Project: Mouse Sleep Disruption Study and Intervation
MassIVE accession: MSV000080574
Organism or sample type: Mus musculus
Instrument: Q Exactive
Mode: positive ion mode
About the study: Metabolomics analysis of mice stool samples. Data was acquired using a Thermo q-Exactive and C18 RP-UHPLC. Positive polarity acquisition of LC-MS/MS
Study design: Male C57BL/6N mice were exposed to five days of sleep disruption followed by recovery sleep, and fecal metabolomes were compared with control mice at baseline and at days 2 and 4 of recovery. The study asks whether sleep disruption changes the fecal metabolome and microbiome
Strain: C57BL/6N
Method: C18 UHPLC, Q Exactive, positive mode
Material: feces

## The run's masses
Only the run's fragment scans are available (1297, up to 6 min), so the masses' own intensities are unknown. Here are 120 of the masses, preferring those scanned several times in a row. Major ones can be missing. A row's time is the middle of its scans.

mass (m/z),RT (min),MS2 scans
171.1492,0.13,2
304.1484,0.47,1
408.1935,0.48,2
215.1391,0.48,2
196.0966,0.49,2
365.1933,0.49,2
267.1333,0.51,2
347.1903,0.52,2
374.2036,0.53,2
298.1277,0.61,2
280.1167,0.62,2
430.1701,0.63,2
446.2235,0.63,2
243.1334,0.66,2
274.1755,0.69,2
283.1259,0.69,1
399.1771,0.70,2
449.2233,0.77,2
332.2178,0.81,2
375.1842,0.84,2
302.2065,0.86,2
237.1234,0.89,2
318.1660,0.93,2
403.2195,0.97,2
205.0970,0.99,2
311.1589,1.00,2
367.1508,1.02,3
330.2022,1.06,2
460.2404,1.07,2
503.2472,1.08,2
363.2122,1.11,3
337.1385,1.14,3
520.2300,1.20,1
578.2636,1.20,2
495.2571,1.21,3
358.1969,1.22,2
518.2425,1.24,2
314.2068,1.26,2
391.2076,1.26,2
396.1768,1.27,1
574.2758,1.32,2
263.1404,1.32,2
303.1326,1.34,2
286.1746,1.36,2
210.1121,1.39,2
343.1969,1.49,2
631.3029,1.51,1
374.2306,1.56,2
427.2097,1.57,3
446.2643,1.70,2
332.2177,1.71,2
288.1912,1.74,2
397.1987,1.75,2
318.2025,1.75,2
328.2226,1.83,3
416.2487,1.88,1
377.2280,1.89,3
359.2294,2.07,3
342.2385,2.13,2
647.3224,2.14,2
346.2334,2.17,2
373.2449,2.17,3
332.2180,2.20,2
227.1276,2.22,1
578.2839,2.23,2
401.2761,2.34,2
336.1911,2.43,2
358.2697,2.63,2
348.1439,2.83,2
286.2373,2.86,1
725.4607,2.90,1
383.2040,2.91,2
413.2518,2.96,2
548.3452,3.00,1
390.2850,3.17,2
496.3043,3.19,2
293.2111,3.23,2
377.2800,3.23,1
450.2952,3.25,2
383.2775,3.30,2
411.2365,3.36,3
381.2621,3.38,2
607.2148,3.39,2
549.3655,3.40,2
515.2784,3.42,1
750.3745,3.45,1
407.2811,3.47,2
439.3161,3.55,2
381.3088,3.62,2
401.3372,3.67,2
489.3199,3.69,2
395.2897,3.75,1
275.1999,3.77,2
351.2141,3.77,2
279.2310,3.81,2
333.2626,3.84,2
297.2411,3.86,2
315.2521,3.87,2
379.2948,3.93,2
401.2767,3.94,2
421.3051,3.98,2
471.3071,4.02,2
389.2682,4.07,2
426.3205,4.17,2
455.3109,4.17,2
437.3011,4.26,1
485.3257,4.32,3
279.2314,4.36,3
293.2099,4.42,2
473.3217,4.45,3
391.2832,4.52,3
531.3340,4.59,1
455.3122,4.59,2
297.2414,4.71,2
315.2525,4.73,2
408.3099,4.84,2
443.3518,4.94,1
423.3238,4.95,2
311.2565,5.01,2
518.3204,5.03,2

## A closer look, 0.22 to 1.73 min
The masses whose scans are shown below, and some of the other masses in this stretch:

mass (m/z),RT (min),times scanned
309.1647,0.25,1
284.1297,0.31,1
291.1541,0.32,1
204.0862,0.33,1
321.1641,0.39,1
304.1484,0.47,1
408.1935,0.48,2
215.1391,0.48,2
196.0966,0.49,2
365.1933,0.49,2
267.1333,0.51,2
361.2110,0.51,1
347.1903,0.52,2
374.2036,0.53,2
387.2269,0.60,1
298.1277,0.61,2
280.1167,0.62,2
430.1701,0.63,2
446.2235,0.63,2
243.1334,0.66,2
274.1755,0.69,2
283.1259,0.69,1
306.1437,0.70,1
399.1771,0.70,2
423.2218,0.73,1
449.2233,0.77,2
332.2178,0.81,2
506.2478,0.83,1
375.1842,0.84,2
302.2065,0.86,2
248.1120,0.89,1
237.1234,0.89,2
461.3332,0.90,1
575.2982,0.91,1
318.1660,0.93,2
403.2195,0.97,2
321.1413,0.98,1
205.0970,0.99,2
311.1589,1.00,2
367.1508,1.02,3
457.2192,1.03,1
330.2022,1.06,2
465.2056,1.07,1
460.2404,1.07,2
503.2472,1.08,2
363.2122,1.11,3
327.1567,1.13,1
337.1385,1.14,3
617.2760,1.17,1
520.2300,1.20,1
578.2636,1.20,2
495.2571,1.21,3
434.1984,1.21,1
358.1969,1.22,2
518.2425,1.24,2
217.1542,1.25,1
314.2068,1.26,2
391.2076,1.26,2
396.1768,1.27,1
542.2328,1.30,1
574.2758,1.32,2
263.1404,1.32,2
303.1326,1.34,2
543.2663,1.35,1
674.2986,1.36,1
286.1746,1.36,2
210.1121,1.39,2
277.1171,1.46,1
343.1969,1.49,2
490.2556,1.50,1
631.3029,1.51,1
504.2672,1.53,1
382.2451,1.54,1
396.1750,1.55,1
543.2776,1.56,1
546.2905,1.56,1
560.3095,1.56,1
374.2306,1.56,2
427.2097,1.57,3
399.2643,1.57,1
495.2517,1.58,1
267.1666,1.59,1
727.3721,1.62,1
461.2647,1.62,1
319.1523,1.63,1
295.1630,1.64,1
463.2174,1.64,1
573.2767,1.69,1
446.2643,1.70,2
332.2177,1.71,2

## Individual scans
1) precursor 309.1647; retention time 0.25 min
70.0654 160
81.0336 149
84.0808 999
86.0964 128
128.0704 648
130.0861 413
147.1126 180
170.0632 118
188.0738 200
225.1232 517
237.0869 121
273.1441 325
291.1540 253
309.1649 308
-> Level 3: C12H24N2O7 | [M+H]+ | fructosyl-lysine or isomer | NC(CCCCNCC(=O)C(O)C(O)C(O)CO)C(=O)O. Compound class: Organic acids and derivatives > Carboxylic acids and derivatives.

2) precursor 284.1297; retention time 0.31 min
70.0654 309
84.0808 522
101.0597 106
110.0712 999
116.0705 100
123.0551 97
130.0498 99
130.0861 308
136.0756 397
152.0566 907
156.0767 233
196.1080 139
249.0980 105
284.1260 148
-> Ion formula probably C17H18NO3+. The call may need more than this one scan.

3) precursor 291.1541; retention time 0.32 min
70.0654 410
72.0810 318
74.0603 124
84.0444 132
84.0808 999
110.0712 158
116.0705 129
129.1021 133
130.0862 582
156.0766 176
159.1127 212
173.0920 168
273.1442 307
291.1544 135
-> Elutes with scan 1, and together they fit one molecule, C12H24N2O7, as [M+H]+ there and [M+H-H2O]+ here. That would make the ion C12H23N2O6+.

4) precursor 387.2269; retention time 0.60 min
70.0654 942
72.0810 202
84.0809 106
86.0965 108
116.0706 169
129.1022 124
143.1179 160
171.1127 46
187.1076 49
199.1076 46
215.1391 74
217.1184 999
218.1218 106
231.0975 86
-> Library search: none. Tentative formulas, best first: C22H31N2O4+, score 0.39. Small ions: 116.0706 C5H10NO2+, 86.0965 C5H12N+, 84.0809 C5H10N+, 72.0810 C4H10N+, 70.0654 C4H8N+. Possible markers: 70.0654 (proline immonium).

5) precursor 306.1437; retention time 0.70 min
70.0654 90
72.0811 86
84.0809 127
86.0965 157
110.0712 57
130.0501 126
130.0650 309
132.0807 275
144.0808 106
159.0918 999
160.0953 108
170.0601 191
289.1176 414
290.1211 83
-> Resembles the [M+H]+ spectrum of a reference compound (CC(C)(NC(=O)C(N)Cc1c[nH]c2ccccc12)C(=O)O, m/z 290.1499); the precursor differs by +O. 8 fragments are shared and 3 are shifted. Ion C15H20N3O4+, neutral C15H19N3O4. Treat the relationship as a lead only.

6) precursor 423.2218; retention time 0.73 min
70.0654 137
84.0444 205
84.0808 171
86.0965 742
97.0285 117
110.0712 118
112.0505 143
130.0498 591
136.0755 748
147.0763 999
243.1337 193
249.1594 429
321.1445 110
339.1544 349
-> Tentatively Tyr-Leu-Gln, CC(C)CC(NC(=O)C(N)Cc1ccc(O)cc1)C(=O)NC(CCC(N)=O)C(=O)O or a related isomer (C20H30N4O6, [M+H]+). Likely class: Polypeptides.
Candidates for C20H30N4O6 [M+H]+, with the chance of each: Tyr-Leu-Gln, CC(C)CC(NC(=O)C(N)Cc1ccc(O)cc1)C(=O)NC(CCC(N)=O)C(=O)O: 0.17; not listed: 0.83

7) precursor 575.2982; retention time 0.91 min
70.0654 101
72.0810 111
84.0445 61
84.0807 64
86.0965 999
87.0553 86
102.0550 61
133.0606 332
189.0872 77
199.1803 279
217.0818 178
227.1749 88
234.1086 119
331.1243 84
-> C24H43N6O10+; most likely C24H42N6O10 as [M+H]+. No structure assigned.

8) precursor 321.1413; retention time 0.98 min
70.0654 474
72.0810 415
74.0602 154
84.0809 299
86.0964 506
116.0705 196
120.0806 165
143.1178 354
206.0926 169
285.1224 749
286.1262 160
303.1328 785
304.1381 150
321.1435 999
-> Composition C14H22N2NaO5+; not identified further. Another ion of the same compound would help confirm this.

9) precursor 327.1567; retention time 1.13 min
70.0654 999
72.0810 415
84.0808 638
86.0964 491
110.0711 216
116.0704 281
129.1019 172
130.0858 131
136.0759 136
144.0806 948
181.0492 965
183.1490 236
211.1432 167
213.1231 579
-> Assigned product ions: 213.1231 C10H17N2O3+, 181.0492 C9H9O4+, 144.0806 C10H10N+, 86.0964 C5H12N+, 84.0808 C5H10N+, 70.0654 C4H8N+. C15H23N2O6+; most likely C15H22N2O6 as [M+H]+. No structure assigned.

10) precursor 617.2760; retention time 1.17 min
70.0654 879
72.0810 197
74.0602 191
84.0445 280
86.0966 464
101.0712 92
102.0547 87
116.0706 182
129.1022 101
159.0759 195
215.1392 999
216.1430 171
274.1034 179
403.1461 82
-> Peaks explained: 215.1392 C10H19N2O3+, 86.0966 C5H12N+, 70.0654 C4H8N+. C25H41N6O12+; most likely C25H40N6O12 as [M+H]+. No structure assigned.

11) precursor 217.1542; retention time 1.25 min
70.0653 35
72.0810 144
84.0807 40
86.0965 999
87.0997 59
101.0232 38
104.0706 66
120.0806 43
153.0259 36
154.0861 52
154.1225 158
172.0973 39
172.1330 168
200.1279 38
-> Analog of H-Leu-Ile-OH (CCC(C)C(NC(=O)C(N)CC(C)C)C(=O)O); mass difference -28.0313, -C2H4. 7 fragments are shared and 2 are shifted. That gives C10H20N2O3 ([M+H]+). The scaffold is a hypothesis.

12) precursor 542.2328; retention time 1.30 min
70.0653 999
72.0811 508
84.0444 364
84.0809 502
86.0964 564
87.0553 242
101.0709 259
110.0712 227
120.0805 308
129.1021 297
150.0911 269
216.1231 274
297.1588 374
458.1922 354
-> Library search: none. No confident formula. Small ions: 86.0964 C5H12N+, 84.0809 C5H10N+, 84.0444 C4H6NO+, 72.0811 C4H10N+, 70.0653 C4H8N+. Possible markers: 84.0809 (lysine or pipecolate immonium), 84.0444 (glutamate or glutamine fragment), 70.0653 (proline immonium).

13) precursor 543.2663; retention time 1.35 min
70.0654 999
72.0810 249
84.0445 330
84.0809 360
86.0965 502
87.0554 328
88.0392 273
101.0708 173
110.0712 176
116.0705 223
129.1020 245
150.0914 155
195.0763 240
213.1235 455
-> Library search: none. No confident formula. Small ions: 87.0554 C3H7N2O+, 86.0965 C5H12N+, 84.0809 C5H10N+, 84.0445 C4H6NO+, 70.0654 C4H8N+. Possible markers: 84.0809 (lysine or pipecolate immonium), 84.0445 (glutamate or glutamine fragment), 70.0654 (proline immonium).

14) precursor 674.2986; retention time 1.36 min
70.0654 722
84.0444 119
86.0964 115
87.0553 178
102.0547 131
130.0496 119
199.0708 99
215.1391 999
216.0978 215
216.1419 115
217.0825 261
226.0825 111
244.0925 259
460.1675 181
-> Fragments: 460.1675 C17H26N5O10+, 215.1391 C10H19N2O3+, 70.0654 C4H8N+. C27H44N7O13+; most likely C27H43N7O13 as [M+H]+. No structure assigned.

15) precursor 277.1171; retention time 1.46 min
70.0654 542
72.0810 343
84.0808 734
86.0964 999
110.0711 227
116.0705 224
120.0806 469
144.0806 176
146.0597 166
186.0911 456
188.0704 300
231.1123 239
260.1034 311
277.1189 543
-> Assigned ions: 86.0964 C5H12N+, 84.0808 C5H10N+, 70.0654 C4H8N+. Composition C14H17N2O4+; not identified further.

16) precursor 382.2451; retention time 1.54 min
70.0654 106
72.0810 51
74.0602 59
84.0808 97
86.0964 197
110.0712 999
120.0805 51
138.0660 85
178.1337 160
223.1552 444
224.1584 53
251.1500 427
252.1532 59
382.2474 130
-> Fragment formulas: 251.1500 C12H19N4O2+, 223.1552 C11H19N4O+, 178.1337 C10H16N3+, 110.0712 C5H8N3+, 86.0964 C5H12N+, 70.0654 C4H8N+. Tentatively CCC(C)C(NC(=O)C(Cc1cnc[nH]1)NC(=O)C(N)CC(C)C)C(=O)O or a related isomer (C18H31N5O4, [M+H]+). Likely class: Polypeptides.

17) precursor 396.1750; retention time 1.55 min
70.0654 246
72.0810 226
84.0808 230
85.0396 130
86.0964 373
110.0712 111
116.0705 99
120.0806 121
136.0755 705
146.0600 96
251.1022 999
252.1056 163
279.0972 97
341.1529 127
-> Assigned product ions: 251.1022 C12H15N2O4+, 136.0755 C8H10NO+, 86.0964 C5H12N+. Tentatively Asp-Tyr-Val, CC(C)C(NC(=O)C(Cc1ccc(O)cc1)NC(=O)C(N)CC(=O)O)C(=O)O or a related isomer (C18H25N3O7, [M+H]+).
Candidates for C18H25N3O7 [M+H]+, with the chance of each: Asp-Tyr-Val, CC(C)C(NC(=O)C(Cc1ccc(O)cc1)NC(=O)C(N)CC(=O)O)C(=O)O: 0.39; not listed: 0.61

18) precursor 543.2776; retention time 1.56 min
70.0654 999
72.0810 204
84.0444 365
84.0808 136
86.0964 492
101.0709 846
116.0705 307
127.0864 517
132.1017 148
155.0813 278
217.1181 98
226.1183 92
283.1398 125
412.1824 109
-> C23H39N6O9+; most likely C23H38N6O9 as [M+H]+. No structure assigned. This scan alone may not settle the call.

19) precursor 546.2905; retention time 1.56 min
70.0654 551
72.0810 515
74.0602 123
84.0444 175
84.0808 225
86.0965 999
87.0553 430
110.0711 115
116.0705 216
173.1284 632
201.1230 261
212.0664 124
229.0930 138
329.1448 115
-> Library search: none. No confident formula. Small ions: 87.0553 C3H7N2O+, 86.0965 C5H12N+, 84.0808 C5H10N+, 72.0810 C4H10N+, 70.0654 C4H8N+. Possible markers: 84.0808 (lysine or pipecolate immonium), 70.0654 (proline immonium).

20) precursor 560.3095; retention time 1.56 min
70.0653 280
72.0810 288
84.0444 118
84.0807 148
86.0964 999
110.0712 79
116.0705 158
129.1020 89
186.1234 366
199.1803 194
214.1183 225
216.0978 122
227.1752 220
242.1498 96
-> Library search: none. No confident formula. Small ions: 116.0705 C5H10NO2+, 86.0964 C5H12N+, 84.0807 C5H10N+, 72.0810 C4H10N+, 70.0653 C4H8N+. Possible markers: 86.0964 (leucine or isoleucine immonium), 70.0653 (proline immonium).

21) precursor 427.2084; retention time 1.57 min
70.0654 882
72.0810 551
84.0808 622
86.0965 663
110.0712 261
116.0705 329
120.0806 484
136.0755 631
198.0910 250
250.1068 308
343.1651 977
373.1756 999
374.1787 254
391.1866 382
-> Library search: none. Tentative formulas, best first: C20H31N2O8+, score 0.33. Mass differences fit 2 H2O to 391.1866, 3 H2O to 373.1756. Small ions: 116.0705 C5H10NO2+, 86.0965 C5H12N+, 84.0808 C5H10N+, 72.0810 C4H10N+, 70.0654 C4H8N+. Possible markers: 86.0965 (leucine or isoleucine immonium), 84.0808 (lysine or pipecolate immonium), 70.0654 (proline immonium).

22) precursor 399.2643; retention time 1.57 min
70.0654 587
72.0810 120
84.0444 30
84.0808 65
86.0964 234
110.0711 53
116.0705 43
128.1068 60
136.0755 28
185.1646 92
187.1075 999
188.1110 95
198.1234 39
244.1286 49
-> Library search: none. Tentative formulas, best first: C24H35N2O3+, score 0.27. Small ions: 86.0964 C5H12N+, 84.0808 C5H10N+, 72.0810 C4H10N+, 70.0654 C4H8N+. Possible markers: 86.0964 (leucine or isoleucine immonium), 70.0654 (proline immonium).

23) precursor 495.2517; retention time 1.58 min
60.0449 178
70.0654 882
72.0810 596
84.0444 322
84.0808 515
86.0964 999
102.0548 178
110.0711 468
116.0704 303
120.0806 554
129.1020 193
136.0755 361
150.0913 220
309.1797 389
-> Ion formula probably C22H35N6O7+. This scan alone may not settle the call.

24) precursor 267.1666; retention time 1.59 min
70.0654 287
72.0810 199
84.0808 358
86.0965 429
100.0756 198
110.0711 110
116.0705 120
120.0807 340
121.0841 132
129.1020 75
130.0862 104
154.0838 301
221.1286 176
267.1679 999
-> C12H24N2NaO3+; most likely C12H24N2O3 as [M+Na]+. No structure assigned. Likely class: Carboxylic acids and derivatives.
Candidates for C12H24N2O3 [M+Na]+, with the chance of each: Isoleucylisoleucine, CCC(C)C(N)C(=O)NC(C(=O)O)C(C)CC: 0.06; H-Ile-Leu-OH, CCC(C)C(N)C(=O)NC(CC(C)C)C(=O)O: 0.04; Leucylleucine, CC(C)CC(N)C(=O)NC(CC(C)C)C(=O)O: 0.04; not listed: 0.86

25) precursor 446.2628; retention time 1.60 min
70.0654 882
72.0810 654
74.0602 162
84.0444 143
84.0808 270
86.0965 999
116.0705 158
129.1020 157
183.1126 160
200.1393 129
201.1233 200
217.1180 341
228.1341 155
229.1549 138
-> Ion formula probably C19H36N5O7+. This scan alone may not settle the call.

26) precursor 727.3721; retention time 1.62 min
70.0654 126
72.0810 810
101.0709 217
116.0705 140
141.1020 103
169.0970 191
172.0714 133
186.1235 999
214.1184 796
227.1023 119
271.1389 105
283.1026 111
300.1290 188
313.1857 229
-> Ion formula probably C30H51N10O11+.

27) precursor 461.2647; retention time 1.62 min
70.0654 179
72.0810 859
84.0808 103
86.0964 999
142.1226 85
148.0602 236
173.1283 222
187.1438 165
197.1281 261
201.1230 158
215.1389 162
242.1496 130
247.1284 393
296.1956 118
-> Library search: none. Tentative formulas, best first: C25H37N2O6+, score 0.16. Small ions: 86.0964 C5H12N+, 84.0808 C5H10N+, 72.0810 C4H10N+, 70.0654 C4H8N+. Possible markers: 86.0964 (leucine or isoleucine immonium), 70.0654 (proline immonium).

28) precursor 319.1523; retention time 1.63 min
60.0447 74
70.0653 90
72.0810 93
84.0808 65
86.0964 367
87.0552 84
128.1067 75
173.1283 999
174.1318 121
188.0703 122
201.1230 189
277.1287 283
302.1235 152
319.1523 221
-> Ion formula probably C14H19N6O3+. This scan alone may not settle the call.

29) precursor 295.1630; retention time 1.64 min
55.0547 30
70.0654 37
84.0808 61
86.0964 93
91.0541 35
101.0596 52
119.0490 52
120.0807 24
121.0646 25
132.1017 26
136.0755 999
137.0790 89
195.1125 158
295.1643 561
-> Assigned ions: 195.1125 C10H15N2O2+, 136.0755 C8H10NO+, 119.0490 C8H7O+, 101.0596 C5H9O2+, 86.0964 C5H12N+, 84.0808 C5H10N+. C15H23N2O4+; most likely C15H22N2O4 as [M+H]+. No structure assigned. Likely class: Carboxylic acids and derivatives.
Candidates for C15H22N2O4 [M+H]+, with the chance of each: H-Tyr-Ile-OH, CCC(C)C(NC(=O)C(N)Cc1ccc(O)cc1)C(=O)O: 0.15; H-Tyr-Leu-OH, CC(C)CC(NC(=O)C(N)Cc1ccc(O)cc1)C(=O)O: 0.09; not listed: 0.76

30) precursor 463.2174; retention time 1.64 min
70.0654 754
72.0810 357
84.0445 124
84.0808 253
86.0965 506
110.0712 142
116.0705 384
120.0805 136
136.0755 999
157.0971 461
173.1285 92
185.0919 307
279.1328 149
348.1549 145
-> Ion formula probably C22H31N4O7+.
Candidates for C22H30N4O7 [M+H]+, with the chance of each: NC(CO)C(=O)N1CCCC1C(=O)NC(Cc1ccc(O)cc1)C(=O)N1CCCC1C(=O)O: 0.32; NC(Cc1ccc(O)cc1)C(=O)N1CCCC1C(=O)NC(CO)C(=O)N1CCCC1C(=O)O (in silico): 0.03; not listed: 0.65

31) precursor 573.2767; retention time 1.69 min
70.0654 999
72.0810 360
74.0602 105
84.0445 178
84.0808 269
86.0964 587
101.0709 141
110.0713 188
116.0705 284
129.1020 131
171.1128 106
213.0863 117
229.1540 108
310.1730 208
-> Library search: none. No confident formula. Small ions: 116.0705 C5H10NO2+, 86.0964 C5H12N+, 84.0808 C5H10N+, 72.0810 C4H10N+, 70.0654 C4H8N+. Possible markers: 86.0964 (leucine or isoleucine immonium), 84.0808 (lysine or pipecolate immonium), 70.0654 (proline immonium).

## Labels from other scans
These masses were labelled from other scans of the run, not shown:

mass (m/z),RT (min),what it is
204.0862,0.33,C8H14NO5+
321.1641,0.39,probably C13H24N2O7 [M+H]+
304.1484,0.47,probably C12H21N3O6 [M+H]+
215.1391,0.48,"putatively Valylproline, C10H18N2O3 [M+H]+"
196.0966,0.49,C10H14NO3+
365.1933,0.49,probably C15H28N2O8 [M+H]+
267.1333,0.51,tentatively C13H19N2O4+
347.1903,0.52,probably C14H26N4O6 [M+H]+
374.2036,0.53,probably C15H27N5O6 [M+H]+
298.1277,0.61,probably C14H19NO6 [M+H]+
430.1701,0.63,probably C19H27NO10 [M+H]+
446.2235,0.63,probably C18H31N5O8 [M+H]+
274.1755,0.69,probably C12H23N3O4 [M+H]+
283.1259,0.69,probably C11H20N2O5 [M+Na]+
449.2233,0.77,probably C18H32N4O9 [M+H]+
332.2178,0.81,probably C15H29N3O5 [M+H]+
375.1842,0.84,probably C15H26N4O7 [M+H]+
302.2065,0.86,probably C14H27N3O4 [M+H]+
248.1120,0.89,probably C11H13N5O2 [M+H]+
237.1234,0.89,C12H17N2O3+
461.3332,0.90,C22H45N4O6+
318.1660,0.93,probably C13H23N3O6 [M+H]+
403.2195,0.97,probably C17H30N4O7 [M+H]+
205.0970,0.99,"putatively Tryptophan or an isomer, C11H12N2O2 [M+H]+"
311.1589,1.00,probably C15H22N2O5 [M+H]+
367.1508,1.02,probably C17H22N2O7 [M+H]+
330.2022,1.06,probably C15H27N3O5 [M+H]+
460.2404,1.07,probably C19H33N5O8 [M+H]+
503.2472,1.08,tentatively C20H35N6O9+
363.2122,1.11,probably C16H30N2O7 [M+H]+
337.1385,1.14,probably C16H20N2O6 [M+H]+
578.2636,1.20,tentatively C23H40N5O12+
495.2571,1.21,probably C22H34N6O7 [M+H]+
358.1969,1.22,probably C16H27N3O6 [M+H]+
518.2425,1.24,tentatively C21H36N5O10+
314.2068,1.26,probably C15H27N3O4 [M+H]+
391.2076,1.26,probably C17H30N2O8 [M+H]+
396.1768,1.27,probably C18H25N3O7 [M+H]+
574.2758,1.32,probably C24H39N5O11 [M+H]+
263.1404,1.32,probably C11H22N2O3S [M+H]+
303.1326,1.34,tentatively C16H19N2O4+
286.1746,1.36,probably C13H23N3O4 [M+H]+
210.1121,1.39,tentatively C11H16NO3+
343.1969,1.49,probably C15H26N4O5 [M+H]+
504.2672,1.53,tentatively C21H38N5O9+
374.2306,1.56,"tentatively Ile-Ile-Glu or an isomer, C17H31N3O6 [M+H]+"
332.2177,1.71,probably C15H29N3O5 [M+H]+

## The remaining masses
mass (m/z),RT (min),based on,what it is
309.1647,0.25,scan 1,"tentatively fructosyl-lysine or an isomer, C12H24N2O7 [M+H]+"
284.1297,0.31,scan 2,tentatively C17H18NO3+
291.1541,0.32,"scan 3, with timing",probably [M+H-H2O]+ of the molecule that gives 309.1647 (tentatively fructosyl-lysine or an isomer)
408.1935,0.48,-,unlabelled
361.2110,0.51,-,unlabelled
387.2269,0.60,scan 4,unlabelled
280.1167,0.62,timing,probably [M+H-H2O]+ of the molecule that gives 298.1277 (C14H19NO6)
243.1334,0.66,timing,probably [M+H-H2O]+ of the molecule that gives 283.1259 (C11H20N2O5)
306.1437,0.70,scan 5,probably C15H19N3O4 [M+H]+
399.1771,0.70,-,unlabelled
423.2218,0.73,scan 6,"tentatively Tyr-Leu-Gln or an isomer, C20H30N4O6 [M+H]+"
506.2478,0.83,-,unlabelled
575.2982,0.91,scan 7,probably C24H42N6O10 [M+H]+
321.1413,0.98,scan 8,probably C14H22N2NaO5+
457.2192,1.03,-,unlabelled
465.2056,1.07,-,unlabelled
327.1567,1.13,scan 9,probably C15H22N2O6 [M+H]+
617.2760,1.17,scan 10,probably C25H40N6O12 [M+H]+
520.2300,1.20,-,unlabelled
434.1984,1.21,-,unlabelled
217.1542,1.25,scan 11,probably C10H20N2O3 [M+H]+
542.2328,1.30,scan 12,unlabelled
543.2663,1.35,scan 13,unlabelled
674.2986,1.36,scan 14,probably C27H43N7O13 [M+H]+
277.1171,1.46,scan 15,C14H17N2O4+
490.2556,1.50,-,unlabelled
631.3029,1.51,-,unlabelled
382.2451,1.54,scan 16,"tentatively CCC(C)C(NC(=O)C(Cc1cnc[nH]1)NC(=O)C(N)CC(C)C)C(=O)O or an isomer, C18H31N5O4 [M+H]+"
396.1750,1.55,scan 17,"tentatively Asp-Tyr-Val or an isomer, C18H25N3O7 [M+H]+"
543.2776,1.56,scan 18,probably C23H38N6O9 [M+H]+
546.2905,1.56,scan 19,unlabelled
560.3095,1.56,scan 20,unlabelled
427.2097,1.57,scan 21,unlabelled
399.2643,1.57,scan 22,unlabelled
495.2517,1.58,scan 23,tentatively C22H35N6O7+
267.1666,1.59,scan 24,probably C12H24N2O3 [M+Na]+
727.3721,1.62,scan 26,tentatively C30H51N10O11+
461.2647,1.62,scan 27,unlabelled
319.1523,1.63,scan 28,tentatively C14H19N6O3+
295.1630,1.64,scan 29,probably C15H22N2O4 [M+H]+
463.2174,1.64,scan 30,tentatively C22H31N4O7+
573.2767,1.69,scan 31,unlabelled
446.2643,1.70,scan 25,tentatively C19H36N5O7+

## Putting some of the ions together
- At 0.25 min, 2 masses probably come from one molecule, tentatively fructosyl-lysine or an isomer (C12H24N2O7): 309.1647 [M+H]+ and 291.1541 [M+H-H2O]+.
- At 0.61 min, 2 masses probably come from one molecule, C14H19NO6: 298.1277 [M+H]+ and 280.1167 [M+H-H2O]+.
- At 0.69 min, 2 masses probably come from one molecule, C11H20N2O5: 283.1259 [M+Na]+ and 243.1334 [M+H-H2O]+.